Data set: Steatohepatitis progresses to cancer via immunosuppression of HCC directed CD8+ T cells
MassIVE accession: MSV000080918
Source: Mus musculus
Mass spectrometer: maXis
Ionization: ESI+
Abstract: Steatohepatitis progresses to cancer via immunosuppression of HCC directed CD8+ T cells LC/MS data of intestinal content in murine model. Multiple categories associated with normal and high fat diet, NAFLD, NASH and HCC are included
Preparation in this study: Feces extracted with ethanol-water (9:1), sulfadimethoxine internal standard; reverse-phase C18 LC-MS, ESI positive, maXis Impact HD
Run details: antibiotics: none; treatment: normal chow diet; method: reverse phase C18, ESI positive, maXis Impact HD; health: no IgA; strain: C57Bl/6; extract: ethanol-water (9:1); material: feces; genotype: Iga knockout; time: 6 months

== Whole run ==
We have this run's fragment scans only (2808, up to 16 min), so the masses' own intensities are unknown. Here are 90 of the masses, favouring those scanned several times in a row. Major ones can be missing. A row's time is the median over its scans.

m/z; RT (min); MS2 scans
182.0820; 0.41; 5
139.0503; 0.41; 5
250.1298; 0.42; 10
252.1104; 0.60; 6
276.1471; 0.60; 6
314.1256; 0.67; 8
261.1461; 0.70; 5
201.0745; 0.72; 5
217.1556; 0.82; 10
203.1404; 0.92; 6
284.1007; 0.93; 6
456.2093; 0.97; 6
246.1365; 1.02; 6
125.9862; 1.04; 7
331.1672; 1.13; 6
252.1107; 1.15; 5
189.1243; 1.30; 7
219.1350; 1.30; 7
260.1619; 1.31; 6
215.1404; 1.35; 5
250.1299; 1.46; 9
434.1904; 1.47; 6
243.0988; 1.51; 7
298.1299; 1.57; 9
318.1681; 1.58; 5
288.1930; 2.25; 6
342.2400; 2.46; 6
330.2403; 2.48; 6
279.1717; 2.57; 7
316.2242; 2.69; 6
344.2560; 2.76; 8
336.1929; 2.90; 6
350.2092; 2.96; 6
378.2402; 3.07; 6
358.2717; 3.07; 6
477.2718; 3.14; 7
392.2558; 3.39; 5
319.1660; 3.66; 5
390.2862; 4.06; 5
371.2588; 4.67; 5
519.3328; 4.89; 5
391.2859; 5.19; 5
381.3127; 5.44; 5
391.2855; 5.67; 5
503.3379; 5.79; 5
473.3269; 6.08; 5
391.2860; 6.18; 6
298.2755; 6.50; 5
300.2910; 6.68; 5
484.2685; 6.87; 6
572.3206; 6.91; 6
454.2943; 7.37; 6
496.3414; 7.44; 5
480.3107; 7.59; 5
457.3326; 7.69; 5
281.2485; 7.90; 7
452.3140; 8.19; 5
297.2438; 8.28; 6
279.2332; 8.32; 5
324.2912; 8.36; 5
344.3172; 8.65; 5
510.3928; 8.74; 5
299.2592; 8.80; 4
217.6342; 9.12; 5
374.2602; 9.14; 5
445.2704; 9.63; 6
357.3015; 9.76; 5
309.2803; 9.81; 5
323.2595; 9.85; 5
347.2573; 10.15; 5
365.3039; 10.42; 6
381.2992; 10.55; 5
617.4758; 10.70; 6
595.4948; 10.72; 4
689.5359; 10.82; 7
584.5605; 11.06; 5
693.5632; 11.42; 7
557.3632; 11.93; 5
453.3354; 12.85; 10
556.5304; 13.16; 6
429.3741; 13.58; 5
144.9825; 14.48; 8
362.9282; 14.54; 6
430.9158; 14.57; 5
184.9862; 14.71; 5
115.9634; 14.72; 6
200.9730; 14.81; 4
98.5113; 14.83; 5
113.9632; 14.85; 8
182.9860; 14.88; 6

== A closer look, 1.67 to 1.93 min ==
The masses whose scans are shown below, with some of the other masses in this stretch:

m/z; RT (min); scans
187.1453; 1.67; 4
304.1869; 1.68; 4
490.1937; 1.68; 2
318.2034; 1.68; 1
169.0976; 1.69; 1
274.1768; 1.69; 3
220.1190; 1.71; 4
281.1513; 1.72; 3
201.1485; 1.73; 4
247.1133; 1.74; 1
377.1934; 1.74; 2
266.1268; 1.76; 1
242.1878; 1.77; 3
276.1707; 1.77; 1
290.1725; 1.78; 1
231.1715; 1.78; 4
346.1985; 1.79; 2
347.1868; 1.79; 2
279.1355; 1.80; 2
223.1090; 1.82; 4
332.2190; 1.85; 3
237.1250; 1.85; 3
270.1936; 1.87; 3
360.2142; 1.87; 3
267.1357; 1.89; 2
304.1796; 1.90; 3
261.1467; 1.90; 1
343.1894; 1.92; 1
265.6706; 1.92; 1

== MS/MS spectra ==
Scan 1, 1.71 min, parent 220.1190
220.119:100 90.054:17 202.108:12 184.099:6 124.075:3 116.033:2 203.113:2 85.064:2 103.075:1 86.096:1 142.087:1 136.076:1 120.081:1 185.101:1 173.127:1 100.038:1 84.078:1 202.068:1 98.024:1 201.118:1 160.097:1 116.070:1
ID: Level 2: pantothenic acid | C9H17NO5 | [M+H]+ | CC(C)(CO)C(O)C(=O)NCCC(=O)O.
Peak formulas, by exact mass: 98.024: C4H4NO2+; 103.075: C5H11O2+ (*C(O)C(C)(C)CO); 124.075: C7H10NO+; 142.087: C7H12NO2+ (loss of C2H6O3); 160.097: C7H14NO3+ (*CNC(=O)C(O)C(C)(C)CO); 202.108: C9H16NO4+ (loss of H2O); 220.119: C9H18NO5+ precursor

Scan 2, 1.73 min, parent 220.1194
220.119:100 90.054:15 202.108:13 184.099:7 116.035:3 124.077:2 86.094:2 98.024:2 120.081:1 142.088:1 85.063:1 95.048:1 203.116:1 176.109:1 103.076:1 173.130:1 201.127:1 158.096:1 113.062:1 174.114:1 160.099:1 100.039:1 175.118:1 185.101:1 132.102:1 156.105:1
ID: C9H17NO5, seen as [M+H]+. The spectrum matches pantothenic acid, CC(C)(CO)C(O)C(=O)NCCC(=O)O (MSI level 2).
Peak formulas, by exact mass: 90.054: C3H8NO2+; 95.048: C6H7O+; 98.024: C4H4NO2+; 100.039: C4H6NO2+; 103.076: C5H11O2+ (*C(O)C(C)(C)CO); 116.035: C4H6NO3+ (*C(=O)NCCC(=O)O); 124.077: C7H10NO+; 174.114: C8H16NO3+ (loss of CH2O2); 202.108: C9H16NO4+ (loss of H2O); 220.119: C9H18NO5+ precursor

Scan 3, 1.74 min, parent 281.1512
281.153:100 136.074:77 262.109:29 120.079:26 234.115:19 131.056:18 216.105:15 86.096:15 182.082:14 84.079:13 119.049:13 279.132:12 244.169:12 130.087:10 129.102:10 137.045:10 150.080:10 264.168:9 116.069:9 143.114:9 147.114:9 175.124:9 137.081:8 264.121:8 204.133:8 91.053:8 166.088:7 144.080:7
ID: Fragments with one fitting formula: 130.087 C6H12NO2+, 86.096 C5H12N+. No formula scored well. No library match.

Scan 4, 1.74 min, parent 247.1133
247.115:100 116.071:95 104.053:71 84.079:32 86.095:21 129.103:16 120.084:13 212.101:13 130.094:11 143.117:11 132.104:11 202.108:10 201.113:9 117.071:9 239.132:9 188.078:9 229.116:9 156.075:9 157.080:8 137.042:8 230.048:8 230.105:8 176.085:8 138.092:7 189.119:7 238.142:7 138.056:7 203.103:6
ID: Fragments with one fitting formula: 138.092 C8H12NO+, 116.071 C5H10NO2+. No formula scored well. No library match.

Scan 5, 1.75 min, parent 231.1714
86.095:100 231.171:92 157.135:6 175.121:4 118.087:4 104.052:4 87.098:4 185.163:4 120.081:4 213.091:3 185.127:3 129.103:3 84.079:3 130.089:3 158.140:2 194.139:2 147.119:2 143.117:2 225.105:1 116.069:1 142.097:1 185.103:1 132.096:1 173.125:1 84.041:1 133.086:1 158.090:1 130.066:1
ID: Ion formula C11H23N2O3+; adduct and structure open. This scan alone may not settle the call.

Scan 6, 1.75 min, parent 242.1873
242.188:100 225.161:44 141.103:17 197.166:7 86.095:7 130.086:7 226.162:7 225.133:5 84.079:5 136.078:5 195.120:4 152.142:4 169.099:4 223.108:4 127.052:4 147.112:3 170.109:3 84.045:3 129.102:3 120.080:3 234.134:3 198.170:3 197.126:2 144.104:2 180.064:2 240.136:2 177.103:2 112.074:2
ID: Tentative composition C12H24N3O2+. (p = 0.83).
Peak formulas, by exact mass: 84.045: C4H6NO+; 129.102: C6H13N2O+; 130.086: C6H12NO2+; 141.103: C7H13N2O+; 225.161: C12H21N2O2+ (loss of NH3); 242.188: C12H24N3O2+ precursor

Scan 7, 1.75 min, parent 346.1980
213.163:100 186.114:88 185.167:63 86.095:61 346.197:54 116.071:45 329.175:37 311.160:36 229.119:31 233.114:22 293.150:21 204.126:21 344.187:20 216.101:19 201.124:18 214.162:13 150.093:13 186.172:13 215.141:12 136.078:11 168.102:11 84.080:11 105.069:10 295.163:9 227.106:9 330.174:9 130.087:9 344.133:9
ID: Likely formula C15H27N3O6 ([M+H]+, ion C15H28N3O6+).

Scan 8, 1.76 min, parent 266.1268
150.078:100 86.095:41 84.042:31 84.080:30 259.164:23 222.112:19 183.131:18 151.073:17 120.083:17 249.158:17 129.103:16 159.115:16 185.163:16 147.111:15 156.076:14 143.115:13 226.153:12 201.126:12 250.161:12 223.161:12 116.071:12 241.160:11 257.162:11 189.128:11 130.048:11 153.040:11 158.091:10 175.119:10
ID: Tentative composition C11H16N5O3+. This scan alone may not settle the call.

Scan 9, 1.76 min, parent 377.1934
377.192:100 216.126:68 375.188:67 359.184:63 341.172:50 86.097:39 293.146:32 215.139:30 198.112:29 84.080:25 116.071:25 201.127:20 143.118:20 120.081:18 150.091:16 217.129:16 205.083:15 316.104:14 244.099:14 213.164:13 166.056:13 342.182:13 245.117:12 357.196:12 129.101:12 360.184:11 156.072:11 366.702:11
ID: Likely formula C16H28N2O8 ([M+H]+, ion C16H29N2O8+). This scan alone may not settle the call. (p = 0.86).
Peak formulas, by exact mass: 86.097: C5H12N+; 116.071: C5H10NO2+; 120.081: C8H10N+; 143.118: C7H15N2O+; 150.091: C9H12NO+; 198.112: C10H16NO3+; 201.127: C14H17O+; 205.083: C7H13N2O5+; 215.139: C10H19N2O3+; 216.126: C13H16N2O+•; 245.117: C15H17O3+; 341.172: C16H25N2O6+ (loss of 2 H2O)

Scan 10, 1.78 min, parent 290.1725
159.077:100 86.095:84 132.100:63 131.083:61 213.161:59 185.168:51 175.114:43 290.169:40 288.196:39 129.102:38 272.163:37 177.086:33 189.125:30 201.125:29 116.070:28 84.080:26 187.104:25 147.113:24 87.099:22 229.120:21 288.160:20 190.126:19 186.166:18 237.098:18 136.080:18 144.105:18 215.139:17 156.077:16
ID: Ion formula C12H24N3O5+; adduct and structure open. This scan alone may not settle the call.

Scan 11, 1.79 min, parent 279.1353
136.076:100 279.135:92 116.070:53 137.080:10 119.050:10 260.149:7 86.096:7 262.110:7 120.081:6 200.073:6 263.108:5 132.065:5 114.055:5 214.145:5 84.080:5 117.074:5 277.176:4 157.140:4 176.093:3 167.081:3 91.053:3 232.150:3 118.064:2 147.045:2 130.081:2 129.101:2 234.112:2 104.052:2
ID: Tentatively tyrosyl-proline, NC(Cc1ccc(O)cc1)C(=O)N1CCCC1C(=O)O or a related isomer (C14H18N2O4, [M+H]+). This scan alone may not settle the call. (p = 0.52).
Peak formulas, by exact mass: 114.055: C5H8NO2+; 116.070: C5H10NO2+; 119.050: C8H7O+; 120.081: C8H10N+; 132.065: C5H10NO3+; 136.076: C8H10NO+; 279.135: C14H19N2O4+ precursor

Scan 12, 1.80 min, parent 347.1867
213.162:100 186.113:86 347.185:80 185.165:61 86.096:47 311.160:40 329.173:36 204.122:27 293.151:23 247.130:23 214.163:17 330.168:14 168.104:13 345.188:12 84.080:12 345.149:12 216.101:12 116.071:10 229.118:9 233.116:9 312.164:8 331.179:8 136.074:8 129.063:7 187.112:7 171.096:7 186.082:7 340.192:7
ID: Fragments with one fitting formula: 116.071 C5H10NO2+, 86.096 C5H12N+. No formula scored well. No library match.

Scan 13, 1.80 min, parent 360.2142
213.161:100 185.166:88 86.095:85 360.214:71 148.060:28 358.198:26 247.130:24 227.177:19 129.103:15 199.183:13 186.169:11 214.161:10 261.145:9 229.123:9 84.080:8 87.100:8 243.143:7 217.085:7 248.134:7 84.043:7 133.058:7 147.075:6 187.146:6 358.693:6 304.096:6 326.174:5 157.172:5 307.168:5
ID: Ion formula C16H30N3O6+; adduct and structure open. This scan alone may not settle the call.

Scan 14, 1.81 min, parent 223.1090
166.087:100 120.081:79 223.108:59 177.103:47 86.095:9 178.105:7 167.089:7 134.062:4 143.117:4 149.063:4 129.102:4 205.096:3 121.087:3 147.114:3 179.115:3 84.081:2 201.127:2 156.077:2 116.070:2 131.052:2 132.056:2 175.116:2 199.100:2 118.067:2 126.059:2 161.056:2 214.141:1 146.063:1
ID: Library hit: Glycyl-L-phenylalanine; C11H14N2O3; [M+H]+; NCC(=O)NC(Cc1ccccc1)C(=O)O.
Peak formulas, by exact mass: 120.081: C8H10N+ phenylalanine immonium; 166.087: C9H12NO2+ (*NC(Cc1ccccc1)C(=O)O); 177.103: C10H13N2O+ (loss of CH2O2); 205.096: C11H13N2O2+ (loss of H2O); 223.108: C11H15N2O3+ precursor

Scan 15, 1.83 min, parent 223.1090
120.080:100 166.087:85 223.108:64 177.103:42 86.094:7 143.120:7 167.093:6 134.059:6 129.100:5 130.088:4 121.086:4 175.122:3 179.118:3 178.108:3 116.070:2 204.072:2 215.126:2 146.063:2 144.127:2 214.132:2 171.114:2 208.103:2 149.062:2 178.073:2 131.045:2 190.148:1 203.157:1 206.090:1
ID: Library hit: Glycyl-L-phenylalanine; C11H14N2O3; [M+H]+; NCC(=O)NC(Cc1ccccc1)C(=O)O.
Peak formulas, by exact mass: 120.080: C8H10N+ phenylalanine immonium; 131.045: C4H7N2O3+ (*C(NC(=O)CN)C(=O)O); 166.087: C9H12NO2+ (*NC(Cc1ccccc1)C(=O)O); 177.103: C10H13N2O+ (loss of CH2O2); 223.108: C11H15N2O3+ precursor

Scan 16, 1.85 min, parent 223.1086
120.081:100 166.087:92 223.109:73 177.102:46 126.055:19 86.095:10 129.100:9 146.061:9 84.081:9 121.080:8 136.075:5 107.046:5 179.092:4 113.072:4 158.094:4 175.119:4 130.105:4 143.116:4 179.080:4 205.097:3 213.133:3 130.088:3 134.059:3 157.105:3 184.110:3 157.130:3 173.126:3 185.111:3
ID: Likely Glycyl-phenylalanine, NCC(=O)NC(Cc1ccccc1)C(=O)O or a close isomer (C11H14N2O3, [M+H]+). (p = 0.89).
Peak formulas, by exact mass: 84.081: C5H10N+; 107.046: C2H7N2O3+; 113.072: C5H9N2O+; 120.081: C8H10N+; 126.055: C6H8NO2+ (loss of C5H7NO); 166.087: C9H12NO2+ (loss of C2H3NO); 177.102: C10H13N2O+ (loss of CH2O2); 223.109: C11H15N2O3+ precursor

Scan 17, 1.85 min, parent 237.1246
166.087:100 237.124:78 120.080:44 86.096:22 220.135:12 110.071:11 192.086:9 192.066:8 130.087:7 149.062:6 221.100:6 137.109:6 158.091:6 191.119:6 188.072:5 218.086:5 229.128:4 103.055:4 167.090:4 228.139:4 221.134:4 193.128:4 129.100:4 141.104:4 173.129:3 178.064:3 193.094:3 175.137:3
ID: Likely formula C12H16N2O3 ([M+H]+, ion C12H17N2O3+). This scan alone may not settle the call. (p = 0.82).
Structure candidates for C12H16N2O3 [M+H]+, most likely first: Ala-phe, CC(N)C(=O)NC(Cc1ccccc1)C(=O)O, p=0.20; beta-Ala-Phe, NCCC(=O)NC(Cc1ccccc1)C(=O)O, p=0.13; not listed, p=0.67
Peak formulas, by exact mass: 86.096: C5H12N+; 103.055: C8H7+; 130.087: C6H12NO2+; 166.087: C9H12NO2+ (loss of C3H5NO); 188.072: C11H10NO2+; 191.119: C11H15N2O+ (loss of CH2O2); 192.066: C10H10NO3+ (loss of C2H7N); 237.124: C12H17N2O3+ precursor

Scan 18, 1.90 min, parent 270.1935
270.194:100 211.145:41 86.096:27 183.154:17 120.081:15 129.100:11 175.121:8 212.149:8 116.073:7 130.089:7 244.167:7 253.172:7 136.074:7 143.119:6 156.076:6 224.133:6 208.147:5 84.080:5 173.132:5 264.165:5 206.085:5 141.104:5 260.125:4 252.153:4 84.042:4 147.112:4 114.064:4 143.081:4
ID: Tentative composition C12H24N5O2+.

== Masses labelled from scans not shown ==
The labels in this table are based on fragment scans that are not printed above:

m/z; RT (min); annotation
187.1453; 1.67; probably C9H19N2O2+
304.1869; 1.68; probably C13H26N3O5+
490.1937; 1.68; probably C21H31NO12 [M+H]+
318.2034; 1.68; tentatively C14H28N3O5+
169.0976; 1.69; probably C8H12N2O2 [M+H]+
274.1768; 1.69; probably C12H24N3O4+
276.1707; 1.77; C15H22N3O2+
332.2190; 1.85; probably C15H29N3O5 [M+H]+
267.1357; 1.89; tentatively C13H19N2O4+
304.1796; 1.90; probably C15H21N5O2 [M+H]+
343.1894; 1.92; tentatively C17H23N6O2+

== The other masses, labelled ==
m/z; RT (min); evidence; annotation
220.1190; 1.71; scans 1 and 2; putatively pantothenic acid, C9H17NO5 [M+H]+
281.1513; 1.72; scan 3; no label
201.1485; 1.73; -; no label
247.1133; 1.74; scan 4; no label
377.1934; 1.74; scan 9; probably C16H28N2O8 [M+H]+
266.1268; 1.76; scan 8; tentatively C11H16N5O3+
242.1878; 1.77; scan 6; tentatively C12H24N3O2+
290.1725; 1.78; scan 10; probably C12H24N3O5+
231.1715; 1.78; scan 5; probably C11H23N2O3+
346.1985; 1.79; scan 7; probably C15H27N3O6 [M+H]+
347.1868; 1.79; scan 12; no label
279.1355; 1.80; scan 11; tentatively tyrosyl-proline or an isomer, C14H18N2O4 [M+H]+
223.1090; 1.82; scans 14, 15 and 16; putatively Glycyl-L-phenylalanine, C11H14N2O3 [M+H]+
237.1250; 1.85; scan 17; probably C12H16N2O3 [M+H]+
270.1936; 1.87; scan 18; tentatively C12H24N5O2+
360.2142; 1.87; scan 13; probably C16H30N3O6+
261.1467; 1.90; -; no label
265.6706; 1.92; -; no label